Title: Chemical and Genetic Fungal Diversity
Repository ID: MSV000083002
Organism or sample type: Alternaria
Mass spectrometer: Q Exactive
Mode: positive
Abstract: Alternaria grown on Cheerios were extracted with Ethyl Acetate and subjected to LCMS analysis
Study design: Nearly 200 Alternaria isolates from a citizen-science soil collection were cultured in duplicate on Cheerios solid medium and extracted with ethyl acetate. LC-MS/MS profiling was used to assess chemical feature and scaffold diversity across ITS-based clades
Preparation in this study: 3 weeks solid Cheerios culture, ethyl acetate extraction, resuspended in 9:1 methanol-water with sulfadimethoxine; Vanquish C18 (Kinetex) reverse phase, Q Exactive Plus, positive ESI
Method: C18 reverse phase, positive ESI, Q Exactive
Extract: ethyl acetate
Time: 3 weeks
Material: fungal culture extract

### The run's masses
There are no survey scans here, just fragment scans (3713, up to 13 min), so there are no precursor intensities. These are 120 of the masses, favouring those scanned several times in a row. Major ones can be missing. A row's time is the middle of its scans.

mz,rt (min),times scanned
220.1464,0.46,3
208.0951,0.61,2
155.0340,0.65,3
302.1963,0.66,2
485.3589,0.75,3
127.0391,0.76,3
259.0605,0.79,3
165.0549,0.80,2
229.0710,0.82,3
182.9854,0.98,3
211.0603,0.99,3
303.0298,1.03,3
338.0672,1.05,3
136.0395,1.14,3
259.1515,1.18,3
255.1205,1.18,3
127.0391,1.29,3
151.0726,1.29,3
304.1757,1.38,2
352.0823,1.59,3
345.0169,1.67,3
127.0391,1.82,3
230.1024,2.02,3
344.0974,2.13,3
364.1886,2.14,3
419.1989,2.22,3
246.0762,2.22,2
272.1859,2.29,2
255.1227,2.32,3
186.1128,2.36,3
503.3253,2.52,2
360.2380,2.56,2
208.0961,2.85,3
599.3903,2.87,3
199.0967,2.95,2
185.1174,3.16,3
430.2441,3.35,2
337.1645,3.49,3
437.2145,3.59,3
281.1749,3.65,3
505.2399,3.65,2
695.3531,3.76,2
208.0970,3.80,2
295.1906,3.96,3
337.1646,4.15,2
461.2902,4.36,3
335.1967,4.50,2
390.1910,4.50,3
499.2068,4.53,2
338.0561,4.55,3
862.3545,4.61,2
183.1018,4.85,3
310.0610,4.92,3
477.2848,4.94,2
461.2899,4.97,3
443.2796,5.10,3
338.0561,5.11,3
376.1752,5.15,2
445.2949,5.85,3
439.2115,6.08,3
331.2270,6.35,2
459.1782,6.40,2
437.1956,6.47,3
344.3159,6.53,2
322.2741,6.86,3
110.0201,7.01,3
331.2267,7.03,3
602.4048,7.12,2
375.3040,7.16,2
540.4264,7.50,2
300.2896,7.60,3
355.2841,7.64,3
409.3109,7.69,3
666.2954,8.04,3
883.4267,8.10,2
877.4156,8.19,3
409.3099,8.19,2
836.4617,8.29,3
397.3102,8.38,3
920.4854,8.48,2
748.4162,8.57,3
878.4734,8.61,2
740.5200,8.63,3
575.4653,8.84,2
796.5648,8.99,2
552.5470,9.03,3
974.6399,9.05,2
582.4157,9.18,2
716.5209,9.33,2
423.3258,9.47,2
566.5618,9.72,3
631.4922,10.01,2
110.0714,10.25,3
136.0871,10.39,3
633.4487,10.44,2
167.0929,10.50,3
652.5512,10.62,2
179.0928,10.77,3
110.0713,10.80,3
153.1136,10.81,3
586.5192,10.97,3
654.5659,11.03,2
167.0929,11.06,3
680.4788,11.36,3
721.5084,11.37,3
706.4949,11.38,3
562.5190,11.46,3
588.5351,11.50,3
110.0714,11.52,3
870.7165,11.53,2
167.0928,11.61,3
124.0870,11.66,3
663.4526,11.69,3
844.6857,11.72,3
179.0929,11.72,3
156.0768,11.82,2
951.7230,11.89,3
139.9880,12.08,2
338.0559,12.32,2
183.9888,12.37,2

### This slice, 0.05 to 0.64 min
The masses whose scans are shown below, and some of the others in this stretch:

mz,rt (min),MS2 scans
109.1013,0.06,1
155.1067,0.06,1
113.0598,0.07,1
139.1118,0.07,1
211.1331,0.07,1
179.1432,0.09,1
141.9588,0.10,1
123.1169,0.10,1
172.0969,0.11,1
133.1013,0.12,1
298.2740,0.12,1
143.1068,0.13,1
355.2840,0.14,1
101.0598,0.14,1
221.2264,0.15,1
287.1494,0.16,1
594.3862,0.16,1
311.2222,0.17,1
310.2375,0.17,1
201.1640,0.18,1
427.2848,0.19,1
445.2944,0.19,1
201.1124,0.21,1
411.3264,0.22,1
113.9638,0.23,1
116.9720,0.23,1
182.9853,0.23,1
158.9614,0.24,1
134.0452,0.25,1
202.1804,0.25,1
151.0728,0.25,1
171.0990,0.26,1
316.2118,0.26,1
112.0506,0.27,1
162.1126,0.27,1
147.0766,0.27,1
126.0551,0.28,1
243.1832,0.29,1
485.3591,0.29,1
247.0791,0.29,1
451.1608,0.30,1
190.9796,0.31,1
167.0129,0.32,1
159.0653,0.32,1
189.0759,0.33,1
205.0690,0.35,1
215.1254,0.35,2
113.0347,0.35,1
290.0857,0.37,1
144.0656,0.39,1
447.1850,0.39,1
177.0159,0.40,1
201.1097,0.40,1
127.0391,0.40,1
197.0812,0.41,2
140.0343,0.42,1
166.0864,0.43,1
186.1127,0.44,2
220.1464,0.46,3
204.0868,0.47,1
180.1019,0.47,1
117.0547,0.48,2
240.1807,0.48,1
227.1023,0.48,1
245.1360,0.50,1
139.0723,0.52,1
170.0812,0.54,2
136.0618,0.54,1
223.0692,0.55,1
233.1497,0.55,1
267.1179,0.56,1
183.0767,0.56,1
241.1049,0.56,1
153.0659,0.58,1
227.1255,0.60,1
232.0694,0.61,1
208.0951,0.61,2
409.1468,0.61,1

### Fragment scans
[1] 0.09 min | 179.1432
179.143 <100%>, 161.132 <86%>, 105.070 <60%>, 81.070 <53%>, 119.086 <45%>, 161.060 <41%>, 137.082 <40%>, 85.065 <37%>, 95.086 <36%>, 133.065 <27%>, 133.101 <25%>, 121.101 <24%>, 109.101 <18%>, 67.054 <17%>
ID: Likely formula C12H18O ([M+H]+, ion C12H19O+).
Peak assignments: m/z 179.143 C12H19O+ (precursor); m/z 161.132 C12H17+; m/z 133.101 C10H13+; m/z 119.086 C9H11+; m/z 109.101 C8H13+; m/z 105.070 C8H9+; m/z 95.086 C7H11+; m/z 85.065 C5H9O+; m/z 81.070 C6H9+; m/z 67.054 C5H7+

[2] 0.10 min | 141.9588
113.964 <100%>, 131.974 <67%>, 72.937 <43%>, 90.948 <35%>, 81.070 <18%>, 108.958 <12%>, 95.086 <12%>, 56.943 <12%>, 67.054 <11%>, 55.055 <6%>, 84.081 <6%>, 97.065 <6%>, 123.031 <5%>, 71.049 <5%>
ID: Likely inorganic or metal-containing ion.

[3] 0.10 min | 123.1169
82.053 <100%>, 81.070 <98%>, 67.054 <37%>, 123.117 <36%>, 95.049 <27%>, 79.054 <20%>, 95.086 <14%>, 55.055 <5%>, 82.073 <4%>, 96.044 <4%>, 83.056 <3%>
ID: The ion is C9H15+.
Peak assignments: m/z 123.117 C9H15+ (precursor); m/z 95.086 C7H11+; m/z 81.070 C6H9+; m/z 79.054 C6H7+; m/z 67.054 C5H7+; m/z 55.055 C4H7+

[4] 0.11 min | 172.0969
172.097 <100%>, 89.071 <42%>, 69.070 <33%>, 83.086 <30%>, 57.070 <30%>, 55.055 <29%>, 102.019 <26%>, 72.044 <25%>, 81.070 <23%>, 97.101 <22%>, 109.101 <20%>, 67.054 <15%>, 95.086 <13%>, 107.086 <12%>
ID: Likely formula C8H13NO3 ([M+H]+, ion C8H14NO3+).
Peak assignments: m/z 172.097 C8H14NO3+ (precursor); m/z 102.019 C3H4NO3+; m/z 97.101 C7H13+; m/z 95.086 C7H11+; m/z 83.086 C6H11+; m/z 81.070 C6H9+; m/z 72.044 C3H6NO+; m/z 69.070 C5H9+; m/z 67.054 C5H7+; m/z 57.070 C4H9+; m/z 55.055 C4H7+

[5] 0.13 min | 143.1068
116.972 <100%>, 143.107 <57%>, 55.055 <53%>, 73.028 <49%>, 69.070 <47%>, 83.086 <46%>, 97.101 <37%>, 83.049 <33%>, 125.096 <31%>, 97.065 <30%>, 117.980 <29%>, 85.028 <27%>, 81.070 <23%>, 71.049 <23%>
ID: Likely formula C8H14O2 ([M+H]+, ion C8H15O2+).
Peak assignments: m/z 143.107 C8H15O2+ (precursor); m/z 125.096 C8H13O+; m/z 97.101 C7H13+; m/z 97.065 C6H9O+; m/z 85.028 C4H5O2+; m/z 83.086 C6H11+; m/z 83.049 C5H7O+; m/z 81.070 C6H9+; m/z 73.028 C3H5O2+; m/z 71.049 C4H7O+; m/z 69.070 C5H9+; m/z 55.055 C4H7+

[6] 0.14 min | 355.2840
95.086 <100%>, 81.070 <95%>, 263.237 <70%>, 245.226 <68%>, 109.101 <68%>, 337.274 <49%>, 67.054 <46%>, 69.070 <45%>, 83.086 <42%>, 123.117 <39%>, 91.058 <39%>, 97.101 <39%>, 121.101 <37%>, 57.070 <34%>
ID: Likely formula C21H38O4 ([M+H]+, ion C21H39O4+).
Peak assignments: m/z 337.274 C21H37O3+; m/z 263.237 C18H31O+; m/z 245.226 C18H29+; m/z 123.117 C9H15+; m/z 109.101 C8H13+; m/z 97.101 C7H13+; m/z 95.086 C7H11+; m/z 83.086 C6H11+; m/z 81.070 C6H9+; m/z 69.070 C5H9+; m/z 67.054 C5H7+; m/z 57.070 C4H9+

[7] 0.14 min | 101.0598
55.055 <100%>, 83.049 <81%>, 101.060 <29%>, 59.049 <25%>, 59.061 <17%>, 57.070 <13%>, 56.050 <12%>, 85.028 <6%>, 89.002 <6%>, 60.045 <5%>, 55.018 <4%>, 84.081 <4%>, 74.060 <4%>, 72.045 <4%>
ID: [M+H]+ of C5H8O2; probably 5-valerolactone, O=C1CCCCO1 or a near isomer.
Peak assignments: m/z 101.060 C5H9O2+ (precursor); m/z 85.028 C4H5O2+; m/z 83.049 C5H7O+; m/z 59.049 C3H7O+; m/z 57.070 C4H9+; m/z 55.055 C4H7+; m/z 55.018 C3H3O+
Possible structures for C5H8O2 [M+H]+ (probability): 5-valerolactone, O=C1CCCCO1 25%; Gamma-Valerolactone, CC1CCC(=O)O1 4%; none of these 71%

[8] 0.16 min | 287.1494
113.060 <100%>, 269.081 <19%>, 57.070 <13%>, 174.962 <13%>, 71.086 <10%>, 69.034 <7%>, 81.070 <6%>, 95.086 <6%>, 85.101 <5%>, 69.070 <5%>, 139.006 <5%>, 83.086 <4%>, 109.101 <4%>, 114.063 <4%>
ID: [M+H]+ of C14H22O6; best candidate, uncertain: C=C(C)C(=O)OCCOCCOCCOC(=O)C(=C)C.
Peak assignments: m/z 113.060 C6H9O2+; m/z 109.101 C8H13+; m/z 95.086 C7H11+; m/z 85.101 C6H13+; m/z 83.086 C6H11+; m/z 81.070 C6H9+; m/z 71.086 C5H11+; m/z 69.070 C5H9+; m/z 69.034 C4H5O+; m/z 57.070 C4H9+
Possible structures for C14H22O6 [M+H]+ (probability): C=C(C)C(=O)OCCOCCOCCOC(=O)C(=C)C 55%; none of these 45%

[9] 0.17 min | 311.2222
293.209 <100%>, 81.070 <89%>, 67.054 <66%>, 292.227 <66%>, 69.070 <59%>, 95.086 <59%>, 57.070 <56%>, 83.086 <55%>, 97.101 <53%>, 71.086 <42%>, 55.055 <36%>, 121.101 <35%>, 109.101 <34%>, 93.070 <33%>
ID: The ion is C18H31O4+.
Peak assignments: m/z 109.101 C8H13+; m/z 97.101 C7H13+; m/z 95.086 C7H11+; m/z 93.070 C7H9+; m/z 83.086 C6H11+; m/z 81.070 C6H9+; m/z 71.086 C5H11+; m/z 69.070 C5H9+; m/z 67.054 C5H7+; m/z 57.070 C4H9+; m/z 55.055 C4H7+

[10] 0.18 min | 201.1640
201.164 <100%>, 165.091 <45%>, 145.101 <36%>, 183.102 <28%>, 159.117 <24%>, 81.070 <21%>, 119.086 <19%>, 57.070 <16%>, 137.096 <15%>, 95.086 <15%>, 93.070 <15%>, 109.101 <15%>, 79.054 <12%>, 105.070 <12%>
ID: Ion formula probably C15H21+.
Peak assignments: m/z 201.164 C15H21+ (precursor); m/z 159.117 C12H15+; m/z 145.101 C11H13+; m/z 119.086 C9H11+; m/z 109.101 C8H13+; m/z 105.070 C8H9+; m/z 95.086 C7H11+; m/z 93.070 C7H9+; m/z 81.070 C6H9+; m/z 79.054 C6H7+; m/z 57.070 C4H9+

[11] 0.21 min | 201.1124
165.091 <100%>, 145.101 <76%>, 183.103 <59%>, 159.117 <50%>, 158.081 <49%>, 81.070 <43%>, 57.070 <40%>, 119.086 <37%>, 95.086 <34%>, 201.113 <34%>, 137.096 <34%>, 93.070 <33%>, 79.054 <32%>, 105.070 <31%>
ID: Likely formula C10H16O4 ([M+H]+, ion C10H17O4+).
Peak assignments: m/z 201.113 C10H17O4+ (precursor); m/z 183.103 C10H15O3+; m/z 165.091 C10H13O2+; m/z 137.096 C9H13O+; m/z 119.086 C9H11+; m/z 105.070 C8H9+; m/z 95.086 C7H11+; m/z 93.070 C7H9+; m/z 81.070 C6H9+; m/z 79.054 C6H7+; m/z 57.070 C4H9+

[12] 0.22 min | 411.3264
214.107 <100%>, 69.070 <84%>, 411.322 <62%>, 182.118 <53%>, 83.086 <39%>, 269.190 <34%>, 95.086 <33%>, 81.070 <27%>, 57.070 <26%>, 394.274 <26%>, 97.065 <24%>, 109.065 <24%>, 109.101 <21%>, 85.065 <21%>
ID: By mass alone: 109.101 C8H13+, 109.065 C7H9O+, 97.065 C6H9O+, 95.086 C7H11+, 85.065 C5H9O+, 83.086 C6H11+, 81.070 C6H9+, 69.070 C5H9+, 57.070 C4H9+.

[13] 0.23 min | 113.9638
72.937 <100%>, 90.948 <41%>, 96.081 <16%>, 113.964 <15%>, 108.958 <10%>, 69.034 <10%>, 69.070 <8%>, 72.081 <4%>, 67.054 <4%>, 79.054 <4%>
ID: Likely iron adduct ion: FeC2H4NO+. This scan alone may not settle the call.

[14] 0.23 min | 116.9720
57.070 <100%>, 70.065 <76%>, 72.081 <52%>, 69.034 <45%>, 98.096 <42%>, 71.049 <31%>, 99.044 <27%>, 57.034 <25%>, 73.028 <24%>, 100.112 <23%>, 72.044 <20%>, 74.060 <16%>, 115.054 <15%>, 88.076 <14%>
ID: No annotation.

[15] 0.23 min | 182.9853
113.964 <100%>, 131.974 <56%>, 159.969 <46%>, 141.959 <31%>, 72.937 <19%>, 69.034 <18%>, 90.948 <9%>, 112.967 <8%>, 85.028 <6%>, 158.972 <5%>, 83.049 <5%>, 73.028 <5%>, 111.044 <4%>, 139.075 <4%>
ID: Likely inorganic or metal-containing ion.

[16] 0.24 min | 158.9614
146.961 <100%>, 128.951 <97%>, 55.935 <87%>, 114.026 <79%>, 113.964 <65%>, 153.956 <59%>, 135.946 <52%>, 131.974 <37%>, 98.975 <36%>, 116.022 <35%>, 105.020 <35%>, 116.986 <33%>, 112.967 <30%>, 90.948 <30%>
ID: Likely salt cluster ion. This scan alone may not settle the call.

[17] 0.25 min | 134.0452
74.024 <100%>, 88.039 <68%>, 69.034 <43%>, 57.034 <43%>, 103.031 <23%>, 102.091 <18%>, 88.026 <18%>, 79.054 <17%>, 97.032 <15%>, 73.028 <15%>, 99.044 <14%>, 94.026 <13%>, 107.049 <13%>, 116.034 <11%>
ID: [M+H]+ of C4H7NO4; best candidate, uncertain: Aspartic acid, NC(CC(=O)O)C(=O)O.
Peak assignments: m/z 116.034 C4H6NO3+; m/z 88.039 C3H6NO2+; m/z 74.024 C2H4NO2+; m/z 73.028 C3H5O2+; m/z 57.034 C3H5O+
Possible structures for C4H7NO4 [M+H]+ (probability): Aspartic acid, NC(CC(=O)O)C(=O)O 57%; none of these 43%

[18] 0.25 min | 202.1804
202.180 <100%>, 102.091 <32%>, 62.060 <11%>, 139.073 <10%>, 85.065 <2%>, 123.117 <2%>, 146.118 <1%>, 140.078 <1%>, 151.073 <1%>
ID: Likely 4-Hydroxy-1-(2-hydroxyethyl)-2,2,6,6-tetramethylpiperidine, CC1(C)CC(O)CC(C)(C)N1CCO (C11H23NO2, [M+H]+).
Peak assignments: m/z 202.180 C11H24NO2+ (precursor); m/z 146.118 C7H16NO2+; m/z 123.117 C9H15+; m/z 102.091 C5H12NO+; m/z 85.065 C5H9O+; m/z 62.060 C2H8NO+
Possible structures for C11H23NO2 [M+H]+ (probability): 4-Hydroxy-1-(2-hydroxyethyl)-2,2,6,6-tetramethylpiperidine, CC1(C)CC(O)CC(C)(C)N1CCO 76%; 1-(2-hydroxyethyl)-2,2,5,6-tetramethylpiperidin-4-ol, CC1C(O)CC(C)(C)N(CCO)C1C 4%; 1-(2-hydroxyethyl)-2,2,5,5-tetramethylpiperidin-4-ol, CC1(C)CN(CCO)C(C)(C)CC1O 4%; none of these 16%

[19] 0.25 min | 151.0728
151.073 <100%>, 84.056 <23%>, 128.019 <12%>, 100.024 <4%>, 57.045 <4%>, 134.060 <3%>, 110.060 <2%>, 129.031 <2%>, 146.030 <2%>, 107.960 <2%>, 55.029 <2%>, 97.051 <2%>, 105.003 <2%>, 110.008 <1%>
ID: By mass alone: 110.060 C6H8NO+, 97.051 C3H5N4+, 84.056 C3H6N3+, 57.045 C2H5N2+.

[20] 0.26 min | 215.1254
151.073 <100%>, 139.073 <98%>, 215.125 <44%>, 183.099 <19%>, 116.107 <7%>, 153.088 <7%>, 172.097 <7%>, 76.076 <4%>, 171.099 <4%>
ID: [M+H]+ of C7H14N6O2; best candidate, uncertain: 2-N,4-N-bis(methoxymethyl)-1,3,5-triazine-2,4,6-triamine, COCNc1nc(N)nc(NCOC)n1. Likely class: Triazines.
Peak assignments: m/z 215.125 C7H15N6O2+ (precursor); m/z 183.099 C6H11N6O+; m/z 76.076 C3H10NO+
Possible structures for C7H14N6O2 [M+H]+ (probability): 2-N,4-N-bis(methoxymethyl)-1,3,5-triazine-2,4,6-triamine, COCNc1nc(N)nc(NCOC)n1 67%; 2-N,2-N-bis(methoxymethyl)-1,3,5-triazine-2,4,6-triamine, COCN(COC)c1nc(N)nc(N)n1 10%; none of these 23%

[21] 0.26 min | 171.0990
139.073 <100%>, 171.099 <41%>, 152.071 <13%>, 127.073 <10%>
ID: Likely 2-N-(methoxymethyl)-1,3,5-triazine-2,4,6-triamine, COCNc1nc(N)nc(N)n1 (C5H10N6O, [M+H]+).
Possible structures for C5H10N6O [M+H]+ (probability): 2-N-(methoxymethyl)-1,3,5-triazine-2,4,6-triamine, COCNc1nc(N)nc(N)n1 73%; none of these 27%

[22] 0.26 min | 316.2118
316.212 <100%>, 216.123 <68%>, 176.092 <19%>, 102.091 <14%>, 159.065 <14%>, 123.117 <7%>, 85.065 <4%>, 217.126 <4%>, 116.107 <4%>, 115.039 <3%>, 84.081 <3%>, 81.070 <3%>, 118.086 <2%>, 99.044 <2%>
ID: [M+H]+ of C16H29NO5; best candidate, uncertain: COC(=O)CCC(=O)OCCN1C(C)(C)CC(O)CC1(C)C.
Peak assignments: m/z 316.212 C16H30NO5+ (precursor); m/z 216.123 C10H18NO4+; m/z 176.092 C7H14NO4+; m/z 159.065 C7H11O4+; m/z 123.117 C9H15+; m/z 116.107 C6H14NO+; m/z 115.039 C5H7O3+; m/z 102.091 C5H12NO+; m/z 85.065 C5H9O+; m/z 84.081 C5H10N+
Possible structures for C16H29NO5 [M+H]+ (probability): COC(=O)CCC(=O)OCCN1C(C)(C)CC(O)CC1(C)C 65%; C=C(CC(=O)OC)OOCCN1C(C)(C)CC(O)CC1(C)C 6%; COC(=O)CCC(=O)OCCN1C(C)(C)CCC(O)C1(C)C 3%; none of these 26%

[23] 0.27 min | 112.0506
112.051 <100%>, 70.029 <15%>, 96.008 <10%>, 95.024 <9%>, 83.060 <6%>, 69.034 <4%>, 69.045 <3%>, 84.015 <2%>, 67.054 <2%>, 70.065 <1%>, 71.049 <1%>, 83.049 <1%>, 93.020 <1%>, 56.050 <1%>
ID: Likely formula C4H5N3O ([M+H]+, ion C4H6N3O+). Likely class: Diazines.
Peak assignments: m/z 112.051 C4H6N3O+ (precursor); m/z 95.024 C4H3N2O+; m/z 70.029 C3H4NO+; m/z 69.045 C3H5N2+; m/z 56.050 C3H6N+
Possible structures for C4H5N3O [M+H]+ (probability): Isocytosine, Nc1nc(=O)cc[nH]1 35%; Cytosine, N=c1ccnc(O)[nH]1 13%; 1,3-dihydro-1,3,5-triazepin-2-one, O=C1NC=CN=CN1 7%; none of these 45%

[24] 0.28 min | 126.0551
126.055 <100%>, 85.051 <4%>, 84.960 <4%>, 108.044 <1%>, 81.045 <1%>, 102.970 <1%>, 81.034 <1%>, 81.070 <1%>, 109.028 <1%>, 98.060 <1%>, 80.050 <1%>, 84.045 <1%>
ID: Likely formula C6H7NO2 ([M+H]+, ion C6H8NO2+).

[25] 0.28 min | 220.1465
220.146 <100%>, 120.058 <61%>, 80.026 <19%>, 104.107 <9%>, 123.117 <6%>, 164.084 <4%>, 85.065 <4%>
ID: Likely formula C11H22ClNO ([M+H]+, ion C11H23ClNO+).
Peak assignments: m/z 220.146 C11H23ClNO+ (precursor); m/z 164.084 C7H15ClNO+; m/z 123.117 C9H15+; m/z 120.058 C5H11ClN+; m/z 104.107 C5H14NO+; m/z 85.065 C5H9O+; m/z 80.026 C2H7ClN+
Possible structures for C11H22ClNO [M+H]+ (probability): CC1(C)CC(O)CC(C)(C)N1CCCl (in silico) 16%; none of these 84%

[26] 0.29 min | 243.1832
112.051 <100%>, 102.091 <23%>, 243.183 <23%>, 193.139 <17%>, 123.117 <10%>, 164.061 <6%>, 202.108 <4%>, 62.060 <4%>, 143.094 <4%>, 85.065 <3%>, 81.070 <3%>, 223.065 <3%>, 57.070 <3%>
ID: By mass alone: 123.117 C9H15+, 112.051 C4H6N3O+, 102.091 C5H12NO+.

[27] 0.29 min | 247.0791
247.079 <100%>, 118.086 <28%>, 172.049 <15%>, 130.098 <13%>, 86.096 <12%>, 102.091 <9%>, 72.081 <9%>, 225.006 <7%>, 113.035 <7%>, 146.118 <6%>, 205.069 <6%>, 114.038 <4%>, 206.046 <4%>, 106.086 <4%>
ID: Precursor loses C2H2O to 205.069. By mass alone: 113.035 C4H5N2O2+, 72.081 C4H10N+.

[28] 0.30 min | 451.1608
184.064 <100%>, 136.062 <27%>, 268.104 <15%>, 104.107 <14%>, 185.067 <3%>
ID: By mass alone: 136.062 C5H6N5+, 104.107 C5H14NO+.

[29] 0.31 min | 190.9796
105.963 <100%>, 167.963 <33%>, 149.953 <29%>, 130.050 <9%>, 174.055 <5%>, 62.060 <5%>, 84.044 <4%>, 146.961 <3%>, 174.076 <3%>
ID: Likely inorganic or metal-containing ion.

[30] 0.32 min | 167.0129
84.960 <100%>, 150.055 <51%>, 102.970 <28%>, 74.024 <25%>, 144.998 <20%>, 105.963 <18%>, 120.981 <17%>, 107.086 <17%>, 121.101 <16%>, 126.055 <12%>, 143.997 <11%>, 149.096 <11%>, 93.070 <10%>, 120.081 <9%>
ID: Likely inorganic or metal-containing ion. This scan alone may not settle the call.

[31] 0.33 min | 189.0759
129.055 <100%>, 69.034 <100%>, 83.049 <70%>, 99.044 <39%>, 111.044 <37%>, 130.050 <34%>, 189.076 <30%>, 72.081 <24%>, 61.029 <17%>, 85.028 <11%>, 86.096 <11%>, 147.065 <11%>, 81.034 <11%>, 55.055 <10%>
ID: Precursor loses C2H2O to 147.065, C2H4O2 to 129.055. By mass alone: 147.065 C6H11O4+, 130.050 C5H8NO3+, 129.055 C6H9O3+, 111.044 C6H7O2+, 99.044 C5H7O2+, 85.028 C4H5O2+, 83.049 C5H7O+, 81.034 C5H5O+, 69.034 C4H5O+, 61.029 C2H5O2+, 55.055 C4H7+.

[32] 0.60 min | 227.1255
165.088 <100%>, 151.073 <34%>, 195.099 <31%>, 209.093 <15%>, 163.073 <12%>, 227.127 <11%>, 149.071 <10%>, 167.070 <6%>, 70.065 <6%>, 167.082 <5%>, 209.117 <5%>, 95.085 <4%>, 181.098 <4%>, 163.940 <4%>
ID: The ion is C10H20NaO4+. Another ion of the same compound would help confirm this.
Peak assignments: m/z 227.127 C10H20NaO4+ (precursor); m/z 195.099 C9H16NaO3+; m/z 165.088 C8H14NaO2+; m/z 151.073 C7H12NaO2+; m/z 95.085 C7H11+

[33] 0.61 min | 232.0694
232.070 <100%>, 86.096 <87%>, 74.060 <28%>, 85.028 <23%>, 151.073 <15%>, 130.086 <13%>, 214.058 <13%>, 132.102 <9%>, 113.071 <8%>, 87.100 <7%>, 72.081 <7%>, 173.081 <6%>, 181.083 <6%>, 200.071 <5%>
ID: The ion is C9H11N3NaO3+. Another ion of the same compound would help confirm this.

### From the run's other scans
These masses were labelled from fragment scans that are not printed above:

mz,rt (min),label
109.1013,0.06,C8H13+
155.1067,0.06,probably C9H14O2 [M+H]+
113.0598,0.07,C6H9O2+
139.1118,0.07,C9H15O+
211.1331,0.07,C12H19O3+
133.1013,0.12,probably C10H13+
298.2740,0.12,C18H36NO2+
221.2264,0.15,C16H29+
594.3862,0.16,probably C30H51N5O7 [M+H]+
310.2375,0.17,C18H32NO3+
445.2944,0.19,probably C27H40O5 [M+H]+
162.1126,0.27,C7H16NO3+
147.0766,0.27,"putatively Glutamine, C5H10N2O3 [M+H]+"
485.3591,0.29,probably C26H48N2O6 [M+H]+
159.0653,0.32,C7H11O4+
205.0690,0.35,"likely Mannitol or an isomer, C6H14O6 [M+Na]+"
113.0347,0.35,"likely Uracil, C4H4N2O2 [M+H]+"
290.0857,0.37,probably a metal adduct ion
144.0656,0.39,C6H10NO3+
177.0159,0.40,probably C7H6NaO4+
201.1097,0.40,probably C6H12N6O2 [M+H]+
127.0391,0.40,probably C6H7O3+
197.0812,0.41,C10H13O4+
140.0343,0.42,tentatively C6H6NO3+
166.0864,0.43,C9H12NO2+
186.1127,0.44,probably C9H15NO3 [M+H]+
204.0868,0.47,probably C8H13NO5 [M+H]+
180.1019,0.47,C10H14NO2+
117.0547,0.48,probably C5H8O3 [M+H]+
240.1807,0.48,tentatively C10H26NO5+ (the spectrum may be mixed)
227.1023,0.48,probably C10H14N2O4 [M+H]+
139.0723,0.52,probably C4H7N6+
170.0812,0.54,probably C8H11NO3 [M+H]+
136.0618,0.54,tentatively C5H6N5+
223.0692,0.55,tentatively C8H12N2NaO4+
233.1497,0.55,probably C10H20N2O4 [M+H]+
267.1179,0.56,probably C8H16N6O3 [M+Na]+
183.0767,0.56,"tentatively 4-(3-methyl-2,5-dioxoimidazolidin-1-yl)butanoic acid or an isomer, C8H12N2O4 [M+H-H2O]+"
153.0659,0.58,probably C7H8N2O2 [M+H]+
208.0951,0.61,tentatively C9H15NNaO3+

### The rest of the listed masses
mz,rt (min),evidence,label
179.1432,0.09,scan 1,probably C12H18O [M+H]+
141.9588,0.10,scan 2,probably an inorganic or metal-containing ion
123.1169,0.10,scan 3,C9H15+
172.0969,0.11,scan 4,probably C8H13NO3 [M+H]+
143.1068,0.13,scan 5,probably C8H14O2 [M+H]+
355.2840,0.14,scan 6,probably C21H38O4 [M+H]+
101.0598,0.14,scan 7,"likely 5-valerolactone or an isomer, C5H8O2 [M+H]+"
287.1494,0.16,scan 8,"tentatively C=C(C)C(=O)OCCOCCOCCOC(=O)C(=C)C, C14H22O6 [M+H]+, usually a lab contaminant"
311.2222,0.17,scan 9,C18H31O4+
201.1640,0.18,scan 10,tentatively C15H21+
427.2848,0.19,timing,probably [M+H-H2O]+ of the molecule that gives 445.2944 (C27H40O5)
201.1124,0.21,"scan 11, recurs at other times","probably C10H16O4 [M+H]+ (perhaps background, or a peak's tail)"
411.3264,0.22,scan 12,unassigned
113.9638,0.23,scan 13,probably an iron adduct ion
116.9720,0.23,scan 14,unassigned
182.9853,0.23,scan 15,probably an inorganic or metal-containing ion
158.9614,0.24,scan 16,probably a salt cluster ion
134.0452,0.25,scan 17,"tentatively Aspartic acid, C4H7NO4 [M+H]+"
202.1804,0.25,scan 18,"likely 4-Hydroxy-1-(2-hydroxyethyl)-2,2,6,6-tetramethylpiperidine, C11H23NO2 [M+H]+, usually a lab contaminant"
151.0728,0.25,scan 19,unassigned
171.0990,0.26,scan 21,"likely 2-N-(methoxymethyl)-1,3,5-triazine-2,4,6-triamine, C5H10N6O [M+H]+"
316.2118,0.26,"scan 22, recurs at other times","tentatively COC(=O)CCC(=O)OCCN1C(C)(C)CC(O)CC1(C)C, C16H29NO5 [M+H]+, usually a lab contaminant (perhaps background, or a peak's tail)"
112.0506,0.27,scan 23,probably C4H5N3O [M+H]+
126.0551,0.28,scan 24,probably C6H7NO2 [M+H]+
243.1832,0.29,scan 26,unassigned
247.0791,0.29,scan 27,unassigned
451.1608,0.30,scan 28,unassigned
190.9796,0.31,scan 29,probably an inorganic or metal-containing ion
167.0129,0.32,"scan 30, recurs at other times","probably an inorganic or metal-containing ion (perhaps background, or a peak's tail)"
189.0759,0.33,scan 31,unassigned
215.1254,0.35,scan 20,"tentatively 2-N,4-N-bis(methoxymethyl)-1,3,5-triazine-2,4,6-triamine, C7H14N6O2 [M+H]+, usually a lab contaminant"
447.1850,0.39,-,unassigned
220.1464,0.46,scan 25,probably C11H22ClNO [M+H]+
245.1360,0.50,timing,probably [M+H]+ of the molecule that gives 267.1179 (C8H16N6O3)
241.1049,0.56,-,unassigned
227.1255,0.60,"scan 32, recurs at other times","probably C10H20NaO4+ (perhaps background, or a peak's tail)"
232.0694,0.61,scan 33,probably C9H11N3NaO3+
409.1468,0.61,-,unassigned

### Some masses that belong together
- At 0.19 min, 2 masses probably come from one molecule, C27H40O5: 445.2944 [M+H]+ and 427.2848 [M+H-H2O]+.
- At 0.56 min, 2 masses probably come from one molecule, C8H16N6O3: 267.1179 [M+Na]+ and 245.1360 [M+H]+.